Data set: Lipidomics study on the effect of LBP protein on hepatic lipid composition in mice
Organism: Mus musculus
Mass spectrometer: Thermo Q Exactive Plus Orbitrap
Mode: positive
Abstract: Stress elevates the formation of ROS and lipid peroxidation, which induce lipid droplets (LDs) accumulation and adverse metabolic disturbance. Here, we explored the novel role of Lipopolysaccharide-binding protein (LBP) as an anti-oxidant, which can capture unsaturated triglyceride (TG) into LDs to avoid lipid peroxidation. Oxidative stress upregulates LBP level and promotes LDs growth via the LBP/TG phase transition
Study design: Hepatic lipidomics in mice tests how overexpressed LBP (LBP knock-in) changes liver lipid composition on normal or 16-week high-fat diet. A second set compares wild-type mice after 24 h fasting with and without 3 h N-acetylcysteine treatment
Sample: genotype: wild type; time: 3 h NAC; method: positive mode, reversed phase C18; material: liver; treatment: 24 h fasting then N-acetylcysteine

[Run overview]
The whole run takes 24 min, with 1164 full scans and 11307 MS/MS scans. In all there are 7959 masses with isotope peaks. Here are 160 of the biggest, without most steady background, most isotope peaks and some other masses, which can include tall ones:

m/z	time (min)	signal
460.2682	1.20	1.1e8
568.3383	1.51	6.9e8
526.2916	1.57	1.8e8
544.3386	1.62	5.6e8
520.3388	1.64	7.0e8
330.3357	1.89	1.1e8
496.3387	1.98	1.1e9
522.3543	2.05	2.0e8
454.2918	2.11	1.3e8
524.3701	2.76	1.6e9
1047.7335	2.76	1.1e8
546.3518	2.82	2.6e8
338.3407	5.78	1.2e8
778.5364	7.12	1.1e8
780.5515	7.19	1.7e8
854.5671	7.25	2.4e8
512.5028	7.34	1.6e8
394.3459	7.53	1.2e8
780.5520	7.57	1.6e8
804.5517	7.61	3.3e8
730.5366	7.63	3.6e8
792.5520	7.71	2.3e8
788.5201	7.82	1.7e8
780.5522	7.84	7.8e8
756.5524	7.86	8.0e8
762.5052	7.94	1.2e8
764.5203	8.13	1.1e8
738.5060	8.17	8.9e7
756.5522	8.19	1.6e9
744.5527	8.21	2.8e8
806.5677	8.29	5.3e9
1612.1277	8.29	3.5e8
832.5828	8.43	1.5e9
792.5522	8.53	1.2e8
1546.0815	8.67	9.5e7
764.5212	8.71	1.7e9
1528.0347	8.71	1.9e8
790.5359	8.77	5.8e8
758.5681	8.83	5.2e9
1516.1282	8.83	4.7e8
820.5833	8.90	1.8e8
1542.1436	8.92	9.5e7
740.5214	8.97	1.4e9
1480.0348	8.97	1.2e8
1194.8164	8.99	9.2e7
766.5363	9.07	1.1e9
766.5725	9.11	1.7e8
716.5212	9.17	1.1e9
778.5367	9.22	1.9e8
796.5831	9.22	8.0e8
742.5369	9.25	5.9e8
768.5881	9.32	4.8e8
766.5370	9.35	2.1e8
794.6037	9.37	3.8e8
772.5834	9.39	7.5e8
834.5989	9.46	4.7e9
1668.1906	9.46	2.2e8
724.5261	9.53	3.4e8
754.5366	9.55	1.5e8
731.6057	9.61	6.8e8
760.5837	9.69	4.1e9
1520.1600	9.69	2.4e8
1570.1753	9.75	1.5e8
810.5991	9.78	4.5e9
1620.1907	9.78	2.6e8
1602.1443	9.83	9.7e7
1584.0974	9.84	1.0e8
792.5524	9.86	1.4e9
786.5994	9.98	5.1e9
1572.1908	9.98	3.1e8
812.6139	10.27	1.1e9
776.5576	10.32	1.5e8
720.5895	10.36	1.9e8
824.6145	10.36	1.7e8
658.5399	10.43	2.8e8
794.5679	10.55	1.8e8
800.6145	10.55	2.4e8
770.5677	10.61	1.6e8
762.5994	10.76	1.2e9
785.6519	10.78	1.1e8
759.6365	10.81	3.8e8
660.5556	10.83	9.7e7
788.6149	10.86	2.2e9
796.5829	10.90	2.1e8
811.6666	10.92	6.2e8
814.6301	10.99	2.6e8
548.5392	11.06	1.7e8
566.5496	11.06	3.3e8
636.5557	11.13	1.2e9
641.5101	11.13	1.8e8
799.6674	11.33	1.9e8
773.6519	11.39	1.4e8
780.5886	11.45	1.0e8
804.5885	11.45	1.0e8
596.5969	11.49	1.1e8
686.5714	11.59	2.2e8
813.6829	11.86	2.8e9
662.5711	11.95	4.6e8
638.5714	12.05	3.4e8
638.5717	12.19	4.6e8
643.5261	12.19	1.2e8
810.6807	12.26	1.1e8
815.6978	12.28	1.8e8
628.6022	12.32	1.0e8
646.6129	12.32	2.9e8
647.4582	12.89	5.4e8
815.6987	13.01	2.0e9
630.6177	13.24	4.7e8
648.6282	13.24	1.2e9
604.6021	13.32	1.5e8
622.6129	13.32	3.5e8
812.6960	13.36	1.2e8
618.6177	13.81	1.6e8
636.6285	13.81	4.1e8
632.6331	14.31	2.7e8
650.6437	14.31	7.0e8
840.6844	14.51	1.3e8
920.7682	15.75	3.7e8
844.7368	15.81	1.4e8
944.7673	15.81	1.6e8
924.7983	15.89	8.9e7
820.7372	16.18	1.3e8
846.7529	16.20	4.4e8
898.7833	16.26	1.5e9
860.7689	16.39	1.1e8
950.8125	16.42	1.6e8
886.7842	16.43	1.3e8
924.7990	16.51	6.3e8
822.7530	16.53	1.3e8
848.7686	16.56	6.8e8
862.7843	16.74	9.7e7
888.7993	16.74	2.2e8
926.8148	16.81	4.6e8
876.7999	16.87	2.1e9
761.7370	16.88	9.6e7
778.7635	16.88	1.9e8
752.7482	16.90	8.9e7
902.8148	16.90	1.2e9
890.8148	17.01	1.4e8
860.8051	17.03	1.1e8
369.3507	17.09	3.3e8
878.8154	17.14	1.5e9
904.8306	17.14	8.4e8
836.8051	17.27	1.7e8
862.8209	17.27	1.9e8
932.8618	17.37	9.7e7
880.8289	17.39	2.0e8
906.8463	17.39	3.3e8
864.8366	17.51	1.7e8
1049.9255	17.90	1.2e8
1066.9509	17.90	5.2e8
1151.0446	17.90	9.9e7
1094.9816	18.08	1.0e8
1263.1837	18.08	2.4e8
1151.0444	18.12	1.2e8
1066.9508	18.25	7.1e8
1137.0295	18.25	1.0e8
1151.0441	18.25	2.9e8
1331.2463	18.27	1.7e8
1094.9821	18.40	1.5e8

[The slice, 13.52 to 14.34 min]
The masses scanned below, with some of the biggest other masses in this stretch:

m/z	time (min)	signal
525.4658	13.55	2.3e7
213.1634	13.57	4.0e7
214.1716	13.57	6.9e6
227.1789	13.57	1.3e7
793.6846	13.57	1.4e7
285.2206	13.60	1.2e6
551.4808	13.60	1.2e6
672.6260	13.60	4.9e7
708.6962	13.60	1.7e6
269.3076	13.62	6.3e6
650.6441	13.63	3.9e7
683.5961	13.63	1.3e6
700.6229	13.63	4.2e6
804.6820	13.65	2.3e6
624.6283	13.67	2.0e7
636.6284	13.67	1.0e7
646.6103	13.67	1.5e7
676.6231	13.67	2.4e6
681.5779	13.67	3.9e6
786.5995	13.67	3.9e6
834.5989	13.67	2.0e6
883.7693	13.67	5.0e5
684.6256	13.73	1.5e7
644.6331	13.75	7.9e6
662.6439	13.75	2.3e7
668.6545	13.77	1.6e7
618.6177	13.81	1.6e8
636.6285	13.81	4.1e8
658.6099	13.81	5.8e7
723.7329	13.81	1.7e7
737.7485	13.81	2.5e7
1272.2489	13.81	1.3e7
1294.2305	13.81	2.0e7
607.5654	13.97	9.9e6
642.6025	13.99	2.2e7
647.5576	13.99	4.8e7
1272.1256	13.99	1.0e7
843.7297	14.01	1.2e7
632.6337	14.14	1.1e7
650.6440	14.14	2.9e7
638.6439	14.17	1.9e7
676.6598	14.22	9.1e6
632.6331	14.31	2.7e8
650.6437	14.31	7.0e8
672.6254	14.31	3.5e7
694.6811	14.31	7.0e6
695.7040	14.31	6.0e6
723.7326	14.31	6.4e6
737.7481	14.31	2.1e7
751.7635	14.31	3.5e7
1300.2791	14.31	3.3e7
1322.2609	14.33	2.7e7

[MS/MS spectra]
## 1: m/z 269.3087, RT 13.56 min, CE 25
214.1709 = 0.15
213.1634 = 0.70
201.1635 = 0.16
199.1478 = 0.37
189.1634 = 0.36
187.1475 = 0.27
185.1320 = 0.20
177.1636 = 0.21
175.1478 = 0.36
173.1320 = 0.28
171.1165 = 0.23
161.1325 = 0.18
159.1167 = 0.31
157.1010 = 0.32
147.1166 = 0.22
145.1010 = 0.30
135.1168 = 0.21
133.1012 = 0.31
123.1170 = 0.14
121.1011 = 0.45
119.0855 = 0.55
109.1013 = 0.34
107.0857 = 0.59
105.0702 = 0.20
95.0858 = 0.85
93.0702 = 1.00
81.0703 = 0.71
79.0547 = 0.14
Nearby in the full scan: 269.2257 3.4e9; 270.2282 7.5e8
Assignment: No annotation. The spectrum may be mixed.

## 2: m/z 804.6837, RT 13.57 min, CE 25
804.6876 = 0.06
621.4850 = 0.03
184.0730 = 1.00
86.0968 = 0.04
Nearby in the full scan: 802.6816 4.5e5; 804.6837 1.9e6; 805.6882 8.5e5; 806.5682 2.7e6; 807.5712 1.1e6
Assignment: [M+H]+ of PC O-38:0, C46H94NO7P (rule-based lipid annotation). Sum composition; the individual chains are not resolved.
Peaks: 804.6876 C46H95NO7P+ precursor | 184.0730 C5H15NO4P+

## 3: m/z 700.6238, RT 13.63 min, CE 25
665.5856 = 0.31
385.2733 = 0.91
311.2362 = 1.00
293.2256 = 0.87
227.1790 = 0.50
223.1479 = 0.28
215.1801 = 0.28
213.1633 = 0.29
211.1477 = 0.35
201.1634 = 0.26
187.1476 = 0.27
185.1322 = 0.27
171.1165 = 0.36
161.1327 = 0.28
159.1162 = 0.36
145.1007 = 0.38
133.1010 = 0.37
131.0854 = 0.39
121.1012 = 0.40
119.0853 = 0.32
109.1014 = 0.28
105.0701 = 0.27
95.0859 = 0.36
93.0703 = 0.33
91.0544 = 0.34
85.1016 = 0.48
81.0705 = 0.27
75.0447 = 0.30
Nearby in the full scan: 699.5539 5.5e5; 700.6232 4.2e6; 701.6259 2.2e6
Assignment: Ion formula probably C45H82NO4+.
Peaks: 665.5856 C45H77O3+ (loss of H2O + NH3) | 385.2733 C25H37O3+ | 311.2362 C22H31O+ | 293.2256 C22H29+ | 227.1790 C17H23+ | 223.1479 C17H19+ | 215.1801 C16H23+ | 213.1633 C16H21+ | 211.1477 C16H19+ | 201.1634 C15H21+ | 187.1476 C14H19+ | 185.1322 C14H17+ | 171.1165 C13H15+ | 161.1327 C12H17+ | 159.1162 C12H15+ | 145.1007 C11H13+ | 133.1010 C10H13+ | 131.0854 C10H11+ | 121.1012 C9H13+ | 119.0853 C9H11+ | 109.1014 C8H13+ | 105.0701 C8H9+ | 95.0859 C7H11+ | 93.0703 C7H9+ | 91.0544 C7H7+ | 85.1016 C6H13+ | 81.0705 C6H9+ | 75.0447 C3H7O2+

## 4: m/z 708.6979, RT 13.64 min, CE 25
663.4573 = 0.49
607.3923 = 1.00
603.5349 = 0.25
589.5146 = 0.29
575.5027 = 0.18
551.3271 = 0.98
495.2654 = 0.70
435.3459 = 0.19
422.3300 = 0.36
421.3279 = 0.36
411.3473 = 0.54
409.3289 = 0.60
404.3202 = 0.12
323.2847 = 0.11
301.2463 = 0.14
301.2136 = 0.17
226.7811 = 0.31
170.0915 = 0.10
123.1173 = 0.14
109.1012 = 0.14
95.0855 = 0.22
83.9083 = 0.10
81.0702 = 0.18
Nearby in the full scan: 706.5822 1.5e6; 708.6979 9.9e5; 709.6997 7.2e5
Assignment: By mass alone: 123.1173 C9H15+, 109.1012 C8H13+, 95.0855 C7H11+, 81.0702 C6H9+.

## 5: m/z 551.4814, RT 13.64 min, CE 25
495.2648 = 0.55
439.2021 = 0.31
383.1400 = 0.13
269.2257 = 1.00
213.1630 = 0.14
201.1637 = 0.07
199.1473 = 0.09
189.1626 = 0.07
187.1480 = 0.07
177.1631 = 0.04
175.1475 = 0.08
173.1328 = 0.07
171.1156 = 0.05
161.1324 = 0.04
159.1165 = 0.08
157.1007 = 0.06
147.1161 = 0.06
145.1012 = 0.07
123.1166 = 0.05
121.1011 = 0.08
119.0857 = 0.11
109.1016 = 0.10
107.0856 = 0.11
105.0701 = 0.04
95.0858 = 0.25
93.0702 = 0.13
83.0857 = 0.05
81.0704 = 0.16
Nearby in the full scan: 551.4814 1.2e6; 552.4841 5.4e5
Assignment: Likely VAE 18:1, CCCCCCCCC=CCCCCCCCC(=O)OCC=C(C)C=CC=C(C)C=CC1=C(C)CCCC1(C)C or a close isomer (C38H62O2, [M+H]+). (p = 0.76).
Peaks: 269.2257 C20H29+ | 201.1637 C15H21+ | 187.1480 C14H19+ | 173.1328 C13H17+ | 161.1324 C12H17+ | 159.1165 C12H15+ | 157.1007 C12H13+ | 145.1012 C11H13+ | 123.1166 C9H15+ | 121.1011 C9H13+ | 119.0857 C9H11+ | 109.1016 C8H13+ | 107.0856 C8H11+ | 105.0701 C8H9+ | 95.0858 C7H11+ | 93.0702 C7H9+ | 83.0857 C6H11+ | 81.0704 C6H9+

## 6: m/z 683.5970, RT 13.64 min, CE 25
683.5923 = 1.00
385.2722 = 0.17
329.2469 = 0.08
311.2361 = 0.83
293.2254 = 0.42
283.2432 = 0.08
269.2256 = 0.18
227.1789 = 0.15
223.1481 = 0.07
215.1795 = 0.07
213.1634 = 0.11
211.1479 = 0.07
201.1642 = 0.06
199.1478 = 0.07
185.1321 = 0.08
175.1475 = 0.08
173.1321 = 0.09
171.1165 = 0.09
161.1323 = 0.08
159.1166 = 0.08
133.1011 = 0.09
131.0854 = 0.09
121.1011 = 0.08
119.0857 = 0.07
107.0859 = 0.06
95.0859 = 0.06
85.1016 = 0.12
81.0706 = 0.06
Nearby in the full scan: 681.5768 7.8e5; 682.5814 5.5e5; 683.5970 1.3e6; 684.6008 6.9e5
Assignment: By mass alone: 173.1321 C13H17+, 171.1165 C13H15+, 161.1323 C12H17+, 159.1166 C12H15+, 133.1011 C10H13+, 131.0854 C10H11+, 121.1011 C9H13+, 119.0857 C9H11+, 107.0859 C8H11+, 95.0859 C7H11+, 85.1016 C6H13+, 81.0706 C6H9+.

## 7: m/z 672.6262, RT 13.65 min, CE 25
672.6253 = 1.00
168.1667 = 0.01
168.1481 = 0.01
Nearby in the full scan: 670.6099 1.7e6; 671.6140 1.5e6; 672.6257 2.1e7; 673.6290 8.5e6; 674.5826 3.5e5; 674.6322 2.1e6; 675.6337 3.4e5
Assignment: Ion formula C42H83NNaO3+; adduct and structure open. This ion alone may not settle the call.

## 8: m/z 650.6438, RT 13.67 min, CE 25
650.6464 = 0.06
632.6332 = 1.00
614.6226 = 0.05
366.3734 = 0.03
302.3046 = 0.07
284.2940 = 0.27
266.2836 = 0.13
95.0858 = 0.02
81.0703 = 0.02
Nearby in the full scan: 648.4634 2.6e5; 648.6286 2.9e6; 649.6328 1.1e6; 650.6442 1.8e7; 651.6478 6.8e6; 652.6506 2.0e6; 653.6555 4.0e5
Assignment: A weak lead: Cer 42:1;O2, C42H83NO3, [M+H]+. (p = 0.67).
Peaks: 650.6464 C42H84NO3+ precursor | 632.6332 C42H82NO2+ (loss of H2O) | 614.6226 C42H80NO+ (loss of 2 H2O) | 302.3046 C18H40NO2+ | 284.2940 C18H38NO+ | 266.2836 C18H36N+

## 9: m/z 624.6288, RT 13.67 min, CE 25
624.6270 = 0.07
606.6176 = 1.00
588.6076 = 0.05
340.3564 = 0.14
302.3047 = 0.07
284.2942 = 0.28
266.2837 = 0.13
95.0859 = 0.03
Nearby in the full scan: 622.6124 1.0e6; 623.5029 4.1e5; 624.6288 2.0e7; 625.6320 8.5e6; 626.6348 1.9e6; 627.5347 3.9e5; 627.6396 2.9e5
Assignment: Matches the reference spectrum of Cer 40:0;O2: C40H81NO3, ion [M+H]+. Only the total of carbons and double bonds is known.
Peaks: 624.6270 C40H82NO3+ precursor | 606.6176 C40H80NO2+ (loss of H2O) | 588.6076 C40H78NO+ (loss of 2 H2O) | 340.3564 C22H46NO+ | 302.3047 C18H40NO2+ | 284.2942 C18H38NO+ | 266.2837 C18H36N+ | 95.0859 C7H11+

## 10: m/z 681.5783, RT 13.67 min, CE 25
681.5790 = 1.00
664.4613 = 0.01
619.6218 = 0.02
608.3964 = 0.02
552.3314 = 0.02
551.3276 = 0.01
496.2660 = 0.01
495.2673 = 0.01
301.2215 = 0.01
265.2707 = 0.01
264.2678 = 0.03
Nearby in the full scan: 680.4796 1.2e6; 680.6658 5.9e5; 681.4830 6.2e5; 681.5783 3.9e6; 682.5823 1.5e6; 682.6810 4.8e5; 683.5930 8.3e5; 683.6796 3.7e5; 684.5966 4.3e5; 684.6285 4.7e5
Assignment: Ion formula probably C43H78NaO4+. This ion alone may not settle the call.

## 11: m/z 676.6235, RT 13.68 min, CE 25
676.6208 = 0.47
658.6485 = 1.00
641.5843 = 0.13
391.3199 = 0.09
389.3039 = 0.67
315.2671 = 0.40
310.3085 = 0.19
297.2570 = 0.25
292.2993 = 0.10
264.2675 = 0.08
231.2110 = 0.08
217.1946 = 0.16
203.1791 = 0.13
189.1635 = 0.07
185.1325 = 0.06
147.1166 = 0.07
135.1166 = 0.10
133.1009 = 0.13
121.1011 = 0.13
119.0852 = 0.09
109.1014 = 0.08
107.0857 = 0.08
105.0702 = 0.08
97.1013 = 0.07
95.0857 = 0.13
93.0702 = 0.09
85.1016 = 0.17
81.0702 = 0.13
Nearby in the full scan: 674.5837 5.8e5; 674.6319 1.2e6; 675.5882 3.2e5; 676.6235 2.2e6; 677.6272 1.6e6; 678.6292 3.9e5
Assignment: Ion formula probably C43H82NO4+.

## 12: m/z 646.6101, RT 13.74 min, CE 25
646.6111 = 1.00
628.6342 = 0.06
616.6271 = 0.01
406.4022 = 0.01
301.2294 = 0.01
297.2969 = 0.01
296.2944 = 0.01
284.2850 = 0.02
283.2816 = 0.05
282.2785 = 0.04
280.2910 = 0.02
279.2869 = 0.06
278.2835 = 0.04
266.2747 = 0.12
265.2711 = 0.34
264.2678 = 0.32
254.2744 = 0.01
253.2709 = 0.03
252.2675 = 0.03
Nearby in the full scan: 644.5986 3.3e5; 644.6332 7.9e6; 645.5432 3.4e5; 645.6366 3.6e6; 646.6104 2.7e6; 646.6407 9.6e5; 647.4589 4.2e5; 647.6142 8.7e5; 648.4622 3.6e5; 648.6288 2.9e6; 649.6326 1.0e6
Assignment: Comes out with scan 9, and the two masses fit one molecule, C40H81NO3, as [M+H]+ there and [M+Na]+ here. The ion is then C40H81NNaO3+.

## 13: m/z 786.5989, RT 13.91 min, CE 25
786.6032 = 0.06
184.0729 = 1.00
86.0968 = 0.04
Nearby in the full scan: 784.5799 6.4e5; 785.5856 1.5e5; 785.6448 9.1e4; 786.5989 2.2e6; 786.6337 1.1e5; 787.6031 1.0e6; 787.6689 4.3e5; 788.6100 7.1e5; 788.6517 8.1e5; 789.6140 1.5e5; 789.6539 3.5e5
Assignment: phosphatidylcholine; PC 36:2; C44H84NO8P; [M+H]+. Only the total of carbons and double bonds is known.
Peaks: 786.6032 C44H85NO8P+ precursor | 184.0729 C5H15NO4P+

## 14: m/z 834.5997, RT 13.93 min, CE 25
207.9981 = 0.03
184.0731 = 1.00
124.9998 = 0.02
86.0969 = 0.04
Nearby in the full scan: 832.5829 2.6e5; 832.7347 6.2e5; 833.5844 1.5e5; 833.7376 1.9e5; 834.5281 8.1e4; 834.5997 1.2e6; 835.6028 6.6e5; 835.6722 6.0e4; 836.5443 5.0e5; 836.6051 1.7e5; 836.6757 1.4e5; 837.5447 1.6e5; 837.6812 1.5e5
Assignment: Lipid: PC 40:6 (C48H84NO8P, [M+H]+).
Peaks: 184.0731 C5H15NO4P+ | 86.0969 C5H12N+

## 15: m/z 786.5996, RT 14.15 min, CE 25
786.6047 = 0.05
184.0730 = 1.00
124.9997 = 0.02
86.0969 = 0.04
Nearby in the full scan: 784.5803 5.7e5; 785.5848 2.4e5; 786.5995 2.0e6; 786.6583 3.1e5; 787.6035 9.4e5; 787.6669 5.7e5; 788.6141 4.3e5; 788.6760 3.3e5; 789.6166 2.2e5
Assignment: [M+H]+ of PC 36:2, C44H84NO8P (rule-based lipid annotation).
Peaks: 786.6047 C44H85NO8P+ precursor | 184.0730 C5H15NO4P+

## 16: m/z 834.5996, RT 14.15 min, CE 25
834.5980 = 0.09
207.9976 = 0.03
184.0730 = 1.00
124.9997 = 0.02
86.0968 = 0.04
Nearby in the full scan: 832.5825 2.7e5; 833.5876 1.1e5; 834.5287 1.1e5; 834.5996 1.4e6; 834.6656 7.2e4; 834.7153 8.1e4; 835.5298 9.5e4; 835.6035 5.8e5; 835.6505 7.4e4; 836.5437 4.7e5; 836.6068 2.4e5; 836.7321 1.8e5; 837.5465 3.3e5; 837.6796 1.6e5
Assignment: [M+H]+ of PC 40:6, C48H84NO8P (rule-based lipid annotation).
Peaks: 834.5980 C48H85NO8P+ precursor | 184.0730 C5H15NO4P+ | 86.0968 C5H12N+

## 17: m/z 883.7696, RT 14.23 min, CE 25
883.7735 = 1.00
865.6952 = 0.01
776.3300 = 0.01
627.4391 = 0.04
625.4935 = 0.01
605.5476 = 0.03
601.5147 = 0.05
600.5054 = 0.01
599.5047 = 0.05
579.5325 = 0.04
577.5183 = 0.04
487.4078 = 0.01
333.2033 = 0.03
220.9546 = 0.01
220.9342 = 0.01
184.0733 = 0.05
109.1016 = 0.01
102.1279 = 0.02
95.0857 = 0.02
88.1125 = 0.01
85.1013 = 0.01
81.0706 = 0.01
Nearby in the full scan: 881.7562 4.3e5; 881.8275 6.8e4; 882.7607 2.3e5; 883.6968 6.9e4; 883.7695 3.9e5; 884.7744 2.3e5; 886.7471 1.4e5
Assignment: By mass alone: 109.1016 C8H13+, 102.1279 C6H16N+, 95.0857 C7H11+, 88.1125 C5H14N+, 85.1013 C6H13+, 81.0706 C6H9+.

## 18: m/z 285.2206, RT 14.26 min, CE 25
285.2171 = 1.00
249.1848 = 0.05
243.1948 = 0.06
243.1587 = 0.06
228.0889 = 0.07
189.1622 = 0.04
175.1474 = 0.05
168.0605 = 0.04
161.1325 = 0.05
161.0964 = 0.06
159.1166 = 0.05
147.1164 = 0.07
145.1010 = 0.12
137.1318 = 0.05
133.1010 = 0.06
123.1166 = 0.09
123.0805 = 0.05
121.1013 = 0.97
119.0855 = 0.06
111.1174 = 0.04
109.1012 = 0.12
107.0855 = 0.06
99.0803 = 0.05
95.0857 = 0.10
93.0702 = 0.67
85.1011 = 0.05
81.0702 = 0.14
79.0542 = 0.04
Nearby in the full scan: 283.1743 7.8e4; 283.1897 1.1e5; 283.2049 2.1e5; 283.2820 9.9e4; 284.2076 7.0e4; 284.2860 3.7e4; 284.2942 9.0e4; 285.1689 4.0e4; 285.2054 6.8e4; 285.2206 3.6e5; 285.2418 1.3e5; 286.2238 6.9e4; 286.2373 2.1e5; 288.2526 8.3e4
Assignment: Formula candidates: C20H29O+, score 0.87. Assuming C20H29O+: assigned ions: 161.1325 C12H17+, 161.0964 C11H13O+, 159.1166 C12H15+, 147.1164 C11H15+, 145.1010 C11H13+, 137.1318 C10H17+, 133.1010 C10H13+, 123.1166 C9H15+, 123.0805 C8H11O+, 121.1013 C9H13+, 119.0855 C9H11+, 111.1174 C8H15+, 109.1012 C8H13+, 107.0855 C8H11+, 99.0803 C6H11O+, 95.0857 C7H11+, 93.0702 C7H9+, 85.1011 C6H13+, 81.0702 C6H9+, 79.0542 C6H7+.

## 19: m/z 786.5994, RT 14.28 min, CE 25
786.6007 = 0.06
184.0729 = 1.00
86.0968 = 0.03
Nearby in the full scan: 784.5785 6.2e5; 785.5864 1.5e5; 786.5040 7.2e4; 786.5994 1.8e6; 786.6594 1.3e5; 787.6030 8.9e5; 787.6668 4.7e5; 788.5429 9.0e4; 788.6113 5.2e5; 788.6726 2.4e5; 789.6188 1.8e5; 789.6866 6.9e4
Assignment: Ion formula C44H85NO8P+; adduct and structure open. (p = 1.00). Likely class: Glycerophospholipids.
Peaks: 786.6007 C44H85NO8P+ precursor | 184.0729 C5H15NO4P+

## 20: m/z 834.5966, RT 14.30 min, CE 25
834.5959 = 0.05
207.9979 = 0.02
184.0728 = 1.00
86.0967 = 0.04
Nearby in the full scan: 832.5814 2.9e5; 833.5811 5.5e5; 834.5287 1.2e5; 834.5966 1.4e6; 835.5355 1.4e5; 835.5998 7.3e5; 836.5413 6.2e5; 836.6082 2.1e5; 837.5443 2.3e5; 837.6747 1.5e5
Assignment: Ion C48H85NO8P+, likely [M+H]+ of C48H84NO8P; structure open. (p = 0.90). Likely class: Glycerophospholipids.
Peaks: 834.5959 C48H85NO8P+ precursor | 184.0728 C5H15NO4P+ | 86.0967 C5H12N+

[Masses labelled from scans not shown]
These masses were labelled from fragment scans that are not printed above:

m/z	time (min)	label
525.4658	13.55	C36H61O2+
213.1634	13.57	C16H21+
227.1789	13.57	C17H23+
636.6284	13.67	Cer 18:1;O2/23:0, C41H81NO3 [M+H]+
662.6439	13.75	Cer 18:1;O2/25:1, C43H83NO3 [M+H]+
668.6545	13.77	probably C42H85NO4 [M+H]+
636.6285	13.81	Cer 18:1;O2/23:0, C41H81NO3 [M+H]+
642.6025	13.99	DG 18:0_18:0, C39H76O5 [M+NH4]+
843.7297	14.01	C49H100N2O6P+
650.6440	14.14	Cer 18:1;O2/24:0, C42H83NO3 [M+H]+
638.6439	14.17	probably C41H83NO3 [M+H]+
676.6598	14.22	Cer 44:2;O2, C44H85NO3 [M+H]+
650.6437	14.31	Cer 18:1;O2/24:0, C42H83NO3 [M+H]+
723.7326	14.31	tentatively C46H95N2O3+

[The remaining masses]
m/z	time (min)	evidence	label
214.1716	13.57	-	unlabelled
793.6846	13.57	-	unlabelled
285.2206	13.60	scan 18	unlabelled
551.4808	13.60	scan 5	likely VAE 18:1 or an isomer, C38H62O2 [M+H]+
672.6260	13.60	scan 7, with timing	probably [M+Na]+ of the molecule that gives 650.6441 (tentatively Cer 42:1;O2)
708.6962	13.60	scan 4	unlabelled
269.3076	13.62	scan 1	unlabelled
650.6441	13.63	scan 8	tentatively Cer 42:1;O2, C42H83NO3 [M+H]+
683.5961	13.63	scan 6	unlabelled
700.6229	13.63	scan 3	tentatively C45H82NO4+
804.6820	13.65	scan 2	PC O-38:0, C46H94NO7P [M+H]+
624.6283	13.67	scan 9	putatively Cer 40:0;O2, C40H81NO3 [M+H]+
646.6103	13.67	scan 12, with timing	probably [M+Na]+ of the molecule that gives 624.6283 (putatively Cer 40:0;O2)
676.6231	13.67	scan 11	tentatively C43H82NO4+
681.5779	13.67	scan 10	tentatively C43H78NaO4+
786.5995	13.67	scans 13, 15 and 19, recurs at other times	PC 36:2, C44H84NO8P [M+H]+ (perhaps background, or a peak's tail)
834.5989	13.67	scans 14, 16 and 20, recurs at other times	PC 40:6, C48H84NO8P [M+H]+ (perhaps background, or a peak's tail)
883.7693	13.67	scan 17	unlabelled
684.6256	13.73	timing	probably [M+Na]+ of the molecule that gives 662.6439 (Cer 18:1;O2/25:1)
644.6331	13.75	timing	probably [M+H-H2O]+ of the molecule that gives 662.6439 (Cer 18:1;O2/25:1)
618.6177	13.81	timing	probably [M+H-H2O]+ of the molecule that gives 636.6285 (Cer 18:1;O2/23:0)
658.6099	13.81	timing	probably [M+Na]+ of the molecule that gives 636.6285 (Cer 18:1;O2/23:0)
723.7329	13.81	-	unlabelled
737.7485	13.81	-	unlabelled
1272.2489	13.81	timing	probably [2M+H]+ of the molecule that gives 636.6285 (Cer 18:1;O2/23:0)
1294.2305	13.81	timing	probably [2M+Na]+ of the molecule that gives 636.6285 (Cer 18:1;O2/23:0)
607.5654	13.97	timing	probably [M+H-H2O]+ of the molecule that gives 642.6025 (DG 18:0_18:0)
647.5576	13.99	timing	probably [M+Na]+ of the molecule that gives 642.6025 (DG 18:0_18:0)
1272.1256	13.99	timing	probably [2M+Na]+ of the molecule that gives 642.6025 (DG 18:0_18:0)
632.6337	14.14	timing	probably [M+H-H2O]+ of the molecule that gives 650.6440 (Cer 18:1;O2/24:0)
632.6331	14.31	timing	probably [M+H-H2O]+ of the molecule that gives 650.6437 (Cer 18:1;O2/24:0)
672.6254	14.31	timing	probably [M+Na]+ of the molecule that gives 650.6437 (Cer 18:1;O2/24:0)
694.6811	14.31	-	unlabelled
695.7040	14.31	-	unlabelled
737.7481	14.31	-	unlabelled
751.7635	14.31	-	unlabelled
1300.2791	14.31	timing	probably [2M+H]+ of the molecule that gives 650.6437 (Cer 18:1;O2/24:0)
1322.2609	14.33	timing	probably [2M+Na]+ of the molecule that gives 650.6437 (Cer 18:1;O2/24:0)

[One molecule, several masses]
- At 13.63 min, 2 masses probably come from one molecule, tentatively Cer 42:1;O2 (C42H83NO3): 650.6441 [M+H]+ and 672.6260 [M+Na]+.
- At 13.67 min, 2 masses probably come from one molecule, putatively Cer 40:0;O2 (C40H81NO3): 624.6283 [M+H]+ and 646.6103 [M+Na]+.
- At 13.75 min, 3 masses probably come from one molecule, Cer 18:1;O2/25:1 (C43H83NO3): 662.6439 [M+H]+, 684.6256 [M+Na]+ and 644.6331 [M+H-H2O]+.
- At 13.81 min, 5 masses probably come from one molecule, Cer 18:1;O2/23:0 (C41H81NO3): 636.6285 [M+H]+, 658.6099 [M+Na]+, 618.6177 [M+H-H2O]+, 1272.2489 [2M+H]+ and 1294.2305 [2M+Na]+.
- At 13.99 min, 4 masses probably come from one molecule, DG 18:0_18:0 (C39H76O5): 642.6025 [M+NH4]+, 647.5576 [M+Na]+, 607.5654 [M+H-H2O]+ and 1272.1256 [2M+Na]+.
- At 14.14 min, 2 masses probably come from one molecule, Cer 18:1;O2/24:0 (C42H83NO3): 650.6440 [M+H]+ and 632.6337 [M+H-H2O]+.
- At 14.31 min, 5 masses probably come from one molecule, Cer 18:1;O2/24:0 (C42H83NO3): 650.6437 [M+H]+, 672.6254 [M+Na]+, 632.6331 [M+H-H2O]+, 1300.2791 [2M+H]+ and 1322.2609 [2M+Na]+.